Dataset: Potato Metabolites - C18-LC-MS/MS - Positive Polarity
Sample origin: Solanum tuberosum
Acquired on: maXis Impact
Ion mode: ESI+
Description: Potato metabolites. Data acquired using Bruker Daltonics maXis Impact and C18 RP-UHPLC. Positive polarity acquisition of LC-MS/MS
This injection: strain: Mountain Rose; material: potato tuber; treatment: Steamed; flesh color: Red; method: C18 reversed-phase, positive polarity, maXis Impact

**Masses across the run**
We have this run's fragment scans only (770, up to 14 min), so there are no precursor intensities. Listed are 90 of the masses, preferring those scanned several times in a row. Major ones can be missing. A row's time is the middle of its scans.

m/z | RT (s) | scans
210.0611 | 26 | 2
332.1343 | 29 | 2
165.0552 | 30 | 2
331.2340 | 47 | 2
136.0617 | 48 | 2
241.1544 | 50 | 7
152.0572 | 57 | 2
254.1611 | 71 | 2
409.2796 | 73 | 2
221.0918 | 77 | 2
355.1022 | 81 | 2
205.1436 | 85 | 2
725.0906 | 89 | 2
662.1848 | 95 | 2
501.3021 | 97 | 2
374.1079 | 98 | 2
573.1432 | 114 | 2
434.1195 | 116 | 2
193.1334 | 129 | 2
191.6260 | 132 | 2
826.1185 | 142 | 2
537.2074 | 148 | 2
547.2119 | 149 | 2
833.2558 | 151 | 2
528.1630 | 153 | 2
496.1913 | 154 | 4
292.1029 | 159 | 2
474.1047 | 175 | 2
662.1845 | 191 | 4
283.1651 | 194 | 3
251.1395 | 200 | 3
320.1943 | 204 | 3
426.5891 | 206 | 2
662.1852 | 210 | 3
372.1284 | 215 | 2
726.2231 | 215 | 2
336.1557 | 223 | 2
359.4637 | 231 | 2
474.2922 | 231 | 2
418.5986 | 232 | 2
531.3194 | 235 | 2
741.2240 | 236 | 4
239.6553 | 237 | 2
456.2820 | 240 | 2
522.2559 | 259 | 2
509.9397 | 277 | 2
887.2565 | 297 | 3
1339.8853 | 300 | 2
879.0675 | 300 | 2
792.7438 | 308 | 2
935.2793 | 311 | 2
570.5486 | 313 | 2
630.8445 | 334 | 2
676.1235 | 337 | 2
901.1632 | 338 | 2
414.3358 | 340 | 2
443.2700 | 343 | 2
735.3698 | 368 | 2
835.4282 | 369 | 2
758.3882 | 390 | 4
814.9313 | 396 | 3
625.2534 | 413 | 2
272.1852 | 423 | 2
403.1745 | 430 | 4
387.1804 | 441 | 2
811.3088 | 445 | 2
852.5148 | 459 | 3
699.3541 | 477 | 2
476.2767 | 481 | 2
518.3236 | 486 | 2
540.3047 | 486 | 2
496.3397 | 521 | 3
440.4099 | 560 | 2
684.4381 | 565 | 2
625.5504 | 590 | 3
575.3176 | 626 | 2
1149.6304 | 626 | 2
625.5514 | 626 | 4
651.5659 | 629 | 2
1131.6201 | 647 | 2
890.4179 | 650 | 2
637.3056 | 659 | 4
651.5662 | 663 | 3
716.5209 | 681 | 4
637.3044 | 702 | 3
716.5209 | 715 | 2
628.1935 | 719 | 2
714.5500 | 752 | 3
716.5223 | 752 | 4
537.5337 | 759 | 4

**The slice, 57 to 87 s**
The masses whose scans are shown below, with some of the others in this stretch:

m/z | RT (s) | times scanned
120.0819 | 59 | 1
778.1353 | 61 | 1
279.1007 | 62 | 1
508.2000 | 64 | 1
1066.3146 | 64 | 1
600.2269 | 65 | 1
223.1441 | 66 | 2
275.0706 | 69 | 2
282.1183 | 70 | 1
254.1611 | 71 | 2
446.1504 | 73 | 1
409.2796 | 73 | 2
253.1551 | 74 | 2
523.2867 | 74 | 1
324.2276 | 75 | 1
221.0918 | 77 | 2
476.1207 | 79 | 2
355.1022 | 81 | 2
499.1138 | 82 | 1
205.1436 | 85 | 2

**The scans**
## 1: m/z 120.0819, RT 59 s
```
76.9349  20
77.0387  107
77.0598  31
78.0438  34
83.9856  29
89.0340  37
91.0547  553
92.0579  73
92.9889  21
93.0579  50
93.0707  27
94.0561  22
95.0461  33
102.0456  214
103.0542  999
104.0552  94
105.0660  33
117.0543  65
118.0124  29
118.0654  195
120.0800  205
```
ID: Precursor loses NH3 to 103.0542. Small ions: 118.0654 C8H8N+, 103.0542 C8H7+, 91.0547 C7H7+, 77.0387 C6H5+. Often a marker: 91.0547 (benzyl or tropylium); isomers are possible.

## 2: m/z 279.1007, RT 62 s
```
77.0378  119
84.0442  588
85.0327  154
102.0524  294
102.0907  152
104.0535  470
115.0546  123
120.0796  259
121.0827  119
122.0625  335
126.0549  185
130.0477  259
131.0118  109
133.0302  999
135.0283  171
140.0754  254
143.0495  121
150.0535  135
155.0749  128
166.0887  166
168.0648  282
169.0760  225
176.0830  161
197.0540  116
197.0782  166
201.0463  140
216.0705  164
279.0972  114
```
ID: Ion formula C10H19N2O5S+; adduct and structure open.

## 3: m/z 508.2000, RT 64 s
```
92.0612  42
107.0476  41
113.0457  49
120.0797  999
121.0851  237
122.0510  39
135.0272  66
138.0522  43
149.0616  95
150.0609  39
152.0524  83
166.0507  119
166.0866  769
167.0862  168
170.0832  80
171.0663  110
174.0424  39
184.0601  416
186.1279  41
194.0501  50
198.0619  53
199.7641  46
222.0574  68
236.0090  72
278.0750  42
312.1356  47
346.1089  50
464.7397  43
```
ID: Small ions: 167.0862 C13H11+.

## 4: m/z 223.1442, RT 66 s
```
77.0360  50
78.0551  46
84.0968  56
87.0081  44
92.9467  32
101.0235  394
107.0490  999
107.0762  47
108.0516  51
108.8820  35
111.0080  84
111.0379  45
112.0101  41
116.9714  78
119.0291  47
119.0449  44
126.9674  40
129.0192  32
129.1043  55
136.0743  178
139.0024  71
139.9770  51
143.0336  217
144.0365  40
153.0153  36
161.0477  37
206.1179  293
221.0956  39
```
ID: Ion formula C12H19N2O2+; adduct and structure open. Confidence 1.00.
Assigned peaks: 78.0551 = C2H8NO2+ (loss of C10H11N) | 107.0490 = C7H7O+ (loss of C5H12N2O) | 206.1179 = C12H16NO2+ (loss of NH3)

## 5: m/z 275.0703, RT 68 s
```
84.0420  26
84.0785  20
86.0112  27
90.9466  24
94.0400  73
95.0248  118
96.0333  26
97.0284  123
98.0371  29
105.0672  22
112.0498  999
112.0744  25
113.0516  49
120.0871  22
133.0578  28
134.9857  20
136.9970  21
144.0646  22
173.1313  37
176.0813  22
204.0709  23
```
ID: Small ions: 97.0284 C5H5O2+.

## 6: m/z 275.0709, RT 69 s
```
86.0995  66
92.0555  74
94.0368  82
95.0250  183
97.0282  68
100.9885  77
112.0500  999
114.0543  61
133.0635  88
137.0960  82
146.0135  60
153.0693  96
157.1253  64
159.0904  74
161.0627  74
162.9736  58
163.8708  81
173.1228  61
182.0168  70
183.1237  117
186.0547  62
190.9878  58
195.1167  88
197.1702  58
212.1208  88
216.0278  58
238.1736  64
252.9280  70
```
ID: Small ions: 137.0960 C9H13O+, 114.0543 C5H8NO2+.

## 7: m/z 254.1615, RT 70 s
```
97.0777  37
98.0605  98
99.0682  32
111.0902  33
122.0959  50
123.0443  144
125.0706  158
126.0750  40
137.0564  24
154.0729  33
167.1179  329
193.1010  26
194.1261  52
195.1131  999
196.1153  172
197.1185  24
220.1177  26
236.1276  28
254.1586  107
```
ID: [M+H]+ of C11H19N5O2; a weak lead is Verpacamide A, NC(N)=NCCCC1NC(=O)C2CCCN2C1=O or something close to it. Confidence 0.65.
Assigned peaks: 98.0605 = C5H8NO+ (loss of C6H12N4O) | 122.0959 = C8H12N+ (loss of C3H8N4O2) | 123.0443 = C7H7O2+ (loss of C4H13N5) | 125.0706 = C6H9N2O+ (loss of C5H11N3O) | 167.1179 = C9H15N2O+ (loss of C2H5N3O) | 195.1131 = C10H15N2O2+ (loss of CH5N3) | 254.1586 = C11H20N5O2+ precursor

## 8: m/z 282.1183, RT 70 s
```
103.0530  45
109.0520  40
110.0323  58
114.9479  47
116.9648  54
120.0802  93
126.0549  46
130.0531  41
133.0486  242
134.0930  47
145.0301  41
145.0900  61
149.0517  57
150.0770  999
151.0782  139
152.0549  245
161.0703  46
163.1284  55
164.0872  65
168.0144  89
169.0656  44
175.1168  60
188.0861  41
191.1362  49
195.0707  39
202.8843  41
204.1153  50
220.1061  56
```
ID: Precursor loses C5H8O4 to 150.0770.

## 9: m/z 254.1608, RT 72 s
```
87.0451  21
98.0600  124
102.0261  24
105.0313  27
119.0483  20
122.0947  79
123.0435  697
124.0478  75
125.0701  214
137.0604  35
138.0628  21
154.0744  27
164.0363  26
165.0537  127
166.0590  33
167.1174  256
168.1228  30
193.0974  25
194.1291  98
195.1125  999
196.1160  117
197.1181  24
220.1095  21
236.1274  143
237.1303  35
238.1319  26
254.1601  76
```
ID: [M+H]+ of C11H19N5O2; a weak lead is Verpacamide A, NC(N)=NCCCC1NC(=O)C2CCCN2C1=O or something close to it. Confidence 0.61.
Assigned peaks: 98.0600 = C5H8NO+ (loss of C6H12N4O) | 123.0435 = C7H7O2+ (loss of C4H13N5) | 125.0701 = C6H9N2O+ (loss of C5H11N3O) | 165.0537 = C7H7N3O2+• | 167.1174 = C9H15N2O+ (loss of C2H5N3O) | 194.1291 = C10H16N3O+ (loss of CH4N2O) | 195.1125 = C10H15N2O2+ (loss of CH5N3) | 236.1274 = C11H16N4O2+• | 254.1601 = C11H20N5O2+ precursor

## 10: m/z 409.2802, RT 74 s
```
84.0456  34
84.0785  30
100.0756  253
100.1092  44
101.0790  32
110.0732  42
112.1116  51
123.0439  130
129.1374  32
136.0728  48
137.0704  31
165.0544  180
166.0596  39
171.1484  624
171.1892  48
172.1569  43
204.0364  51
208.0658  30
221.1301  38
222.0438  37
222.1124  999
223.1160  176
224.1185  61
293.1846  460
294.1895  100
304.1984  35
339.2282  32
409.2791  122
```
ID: Ion C21H37N4O4+, likely [M+H]+ of C21H36N4O4; structure open. Confidence 0.94.
Assigned peaks: 100.0756 = C5H10NO+ | 112.1116 = C7H14N+ | 123.0439 = C7H7O2+ | 165.0544 = C9H9O3+ | 171.1484 = C9H19N2O+ | 222.1124 = C12H16NO3+ (loss of C9H21N3O) | 293.1846 = C16H25N2O3+ (loss of C5H12N2O) | 409.2791 = C21H37N4O4+ precursor
Structure candidates for C21H36N4O4 [M+H]+, most likely first: CC(=O)NCCCNCCCCNCCCNC(=O)CCc1ccc(O)c(O)c1 (in silico) 0.20 | CC(=O)NCCCNCCCCN(CCCN)C(=O)CCc1ccc(O)c(O)c1 (in silico) 0.03 | something else 0.77

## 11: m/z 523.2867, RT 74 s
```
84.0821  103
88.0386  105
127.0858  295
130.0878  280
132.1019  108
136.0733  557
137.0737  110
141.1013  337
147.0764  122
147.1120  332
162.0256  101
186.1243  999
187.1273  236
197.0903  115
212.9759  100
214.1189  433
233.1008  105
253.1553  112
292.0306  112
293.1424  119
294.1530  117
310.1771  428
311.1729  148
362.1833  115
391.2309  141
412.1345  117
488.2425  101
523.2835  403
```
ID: Ion C24H39N6O7+, likely [M+H]+ of C24H38N6O7; structure open. Confidence 0.89. Likely class: Polypeptides.
Assigned peaks: 88.0386 = C3H6NO2+ | 127.0858 = C6H11N2O+ | 132.1019 = C6H14NO2+ | 141.1013 = C7H13N2O+ | 147.0764 = C5H11N2O3+ | 147.1120 = C6H15N2O2+ | 186.1243 = C8H16N3O2+ | 197.0903 = C7H11N5O2+• | 214.1189 = C9H16N3O3+ | 233.1008 = C10H17O6+ | 253.1553 = C13H21N2O3+ | 292.0306 = C12H8N2O7+• | 523.2835 = C24H39N6O7+ precursor
Structure candidates for C24H38N6O7 [M+H]+, most likely first: CC(C)C(NC(=O)C(N)CC(N)=O)C(=O)NC(Cc1ccc(O)cc1)C(=O)NC(CCCCN)C(=O)O (in silico) 0.19 | something else 0.81

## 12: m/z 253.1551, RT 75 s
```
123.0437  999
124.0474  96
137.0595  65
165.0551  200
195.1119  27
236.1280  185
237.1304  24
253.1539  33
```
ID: Likely N-(4-aminobutyl)-3-(3,4-dihydroxyphenyl)propanimidic acid, NCCCCNC(=O)CCc1ccc(O)c(O)c1 (C13H20N2O3, [M+H]+). Confidence 0.73. Likely class: Phenols.
Assigned peaks: 123.0437 = C7H7O2+ (piece *Cc1ccc(O)c(O)c1) | 137.0595 = C8H9O2+ (piece *CCc1ccc(O)c(O)c1) | 165.0551 = C9H9O3+ (piece *C(=O)CCc1ccc(O)c(O)c1) | 236.1280 = C13H18NO3+ (loss of NH3) | 253.1539 = C13H21N2O3+ precursor
Structure candidates for C13H20N2O3 [M+H]+, most likely first: N-(4-aminobutyl)-3-(3,4-dihydroxyphenyl)propanimidic acid, NCCCCNC(=O)CCc1ccc(O)c(O)c1 0.73 | something else 0.27

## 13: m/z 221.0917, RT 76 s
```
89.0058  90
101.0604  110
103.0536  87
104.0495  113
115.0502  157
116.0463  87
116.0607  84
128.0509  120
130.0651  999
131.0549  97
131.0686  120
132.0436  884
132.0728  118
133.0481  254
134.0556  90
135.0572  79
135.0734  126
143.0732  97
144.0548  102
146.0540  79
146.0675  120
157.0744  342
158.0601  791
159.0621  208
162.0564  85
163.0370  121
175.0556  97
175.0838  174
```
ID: [M+H]+ of C11H12N2O3; best candidate, uncertain: Oxindolylalanine, NC(CC1C(=O)Nc2ccccc21)C(=O)O. This scan alone may not settle the call. Confidence 0.51.
Assigned peaks: 101.0604 = C5H9O2+ (loss of C6H4N2O) | 103.0536 = C8H7+ (loss of C3H6N2O3) | 104.0495 = C7H6N+ (loss of C4H7NO3) | 115.0502 = C4H7N2O2+ (loss of C7H6O) | 130.0651 = C9H8N+ (loss of C2H5NO3) | 132.0436 = C8H6NO+ (loss of C3H7NO2) | 158.0601 = C10H8NO+ (loss of CH5NO2)
Structure candidates for C11H12N2O3 [M+H]+, most likely first: Oxindolylalanine, NC(CC1C(=O)Nc2ccccc21)C(=O)O 0.51 | 2-amino-3-(3-hydroxyindol-3-yl)propanoic acid, NC(CC1(O)C=Nc2ccccc21)C(=O)O 0.03 | something else 0.46

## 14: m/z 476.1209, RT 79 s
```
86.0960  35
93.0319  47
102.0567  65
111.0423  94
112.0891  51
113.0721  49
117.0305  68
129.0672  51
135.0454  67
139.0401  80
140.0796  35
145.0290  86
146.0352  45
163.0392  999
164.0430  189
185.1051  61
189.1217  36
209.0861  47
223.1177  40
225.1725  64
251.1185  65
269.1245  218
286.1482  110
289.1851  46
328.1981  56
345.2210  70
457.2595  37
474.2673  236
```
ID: Ion C19H26NO11S+, likely [M+H]+ of C19H25NO11S; structure open. This scan alone may not settle the call. Confidence 0.77.
Assigned peaks: 145.0290 = C9H5O2+ | 163.0392 = C9H7O3+ | 223.1177 = C9H19O6+ | 269.1245 = C13H19NO5+•

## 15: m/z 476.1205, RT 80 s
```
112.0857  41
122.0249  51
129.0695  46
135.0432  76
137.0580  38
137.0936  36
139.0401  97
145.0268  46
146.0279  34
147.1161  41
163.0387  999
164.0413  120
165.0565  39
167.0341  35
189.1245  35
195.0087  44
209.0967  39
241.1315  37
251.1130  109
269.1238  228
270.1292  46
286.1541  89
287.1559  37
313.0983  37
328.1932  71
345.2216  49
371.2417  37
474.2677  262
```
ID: Ion formula probably C19H26NO11S+. Confidence 0.57.
Assigned peaks: 129.0695 = C10H9+ | 135.0432 = C8H7O2+ | 147.1161 = C11H15+ | 163.0387 = C9H7O3+ | 251.1130 = C10H19O7+ | 269.1238 = C10H21O8+

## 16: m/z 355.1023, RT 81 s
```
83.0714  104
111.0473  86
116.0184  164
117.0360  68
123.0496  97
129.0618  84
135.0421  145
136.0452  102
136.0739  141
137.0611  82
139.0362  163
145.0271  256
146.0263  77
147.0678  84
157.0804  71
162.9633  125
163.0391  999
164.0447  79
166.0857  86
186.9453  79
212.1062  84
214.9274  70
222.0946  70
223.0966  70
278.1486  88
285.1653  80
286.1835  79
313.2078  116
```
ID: Ion formula C16H19O9+; adduct and structure open.

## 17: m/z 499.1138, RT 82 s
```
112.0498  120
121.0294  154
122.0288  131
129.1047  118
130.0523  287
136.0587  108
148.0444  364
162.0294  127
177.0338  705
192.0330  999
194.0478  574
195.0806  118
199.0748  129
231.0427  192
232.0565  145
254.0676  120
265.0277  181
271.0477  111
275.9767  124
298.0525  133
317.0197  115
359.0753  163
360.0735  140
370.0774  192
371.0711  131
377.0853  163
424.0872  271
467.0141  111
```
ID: Small ions: 112.0498 C4H6N3O+.

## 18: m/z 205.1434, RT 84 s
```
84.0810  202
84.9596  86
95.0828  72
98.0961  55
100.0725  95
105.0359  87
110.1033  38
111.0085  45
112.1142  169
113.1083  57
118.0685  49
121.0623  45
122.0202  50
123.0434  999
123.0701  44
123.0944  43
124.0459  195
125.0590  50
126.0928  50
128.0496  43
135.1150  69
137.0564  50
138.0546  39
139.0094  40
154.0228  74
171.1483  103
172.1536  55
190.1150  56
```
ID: Small ions: 98.0961 C6H12N+, 84.0810 C5H10N+. Often a marker: 84.0810 (lysine or pipecolate immonium); isomers are possible.

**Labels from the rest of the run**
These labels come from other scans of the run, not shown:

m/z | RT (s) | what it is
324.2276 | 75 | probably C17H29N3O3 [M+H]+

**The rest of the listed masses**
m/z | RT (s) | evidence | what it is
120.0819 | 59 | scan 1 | no label
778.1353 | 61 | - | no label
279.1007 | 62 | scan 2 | probably C10H19N2O5S+
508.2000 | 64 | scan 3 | no label
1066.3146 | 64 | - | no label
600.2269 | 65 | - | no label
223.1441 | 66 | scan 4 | C12H19N2O2+
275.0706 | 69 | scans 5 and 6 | no label
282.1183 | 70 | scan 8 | no label
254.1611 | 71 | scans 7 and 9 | tentatively Verpacamide A or an isomer, C11H19N5O2 [M+H]+
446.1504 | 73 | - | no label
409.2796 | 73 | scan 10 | probably C21H36N4O4 [M+H]+
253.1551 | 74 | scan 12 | likely N-(4-aminobutyl)-3-(3,4-dihydroxyphenyl)propanimidic acid, C13H20N2O3 [M+H]+
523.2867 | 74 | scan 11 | probably C24H38N6O7 [M+H]+
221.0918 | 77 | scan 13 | tentatively Oxindolylalanine, C11H12N2O3 [M+H]+
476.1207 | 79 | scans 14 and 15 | probably C19H25NO11S [M+H]+
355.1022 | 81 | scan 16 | probably C16H19O9+
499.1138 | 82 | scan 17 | no label
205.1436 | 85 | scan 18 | no label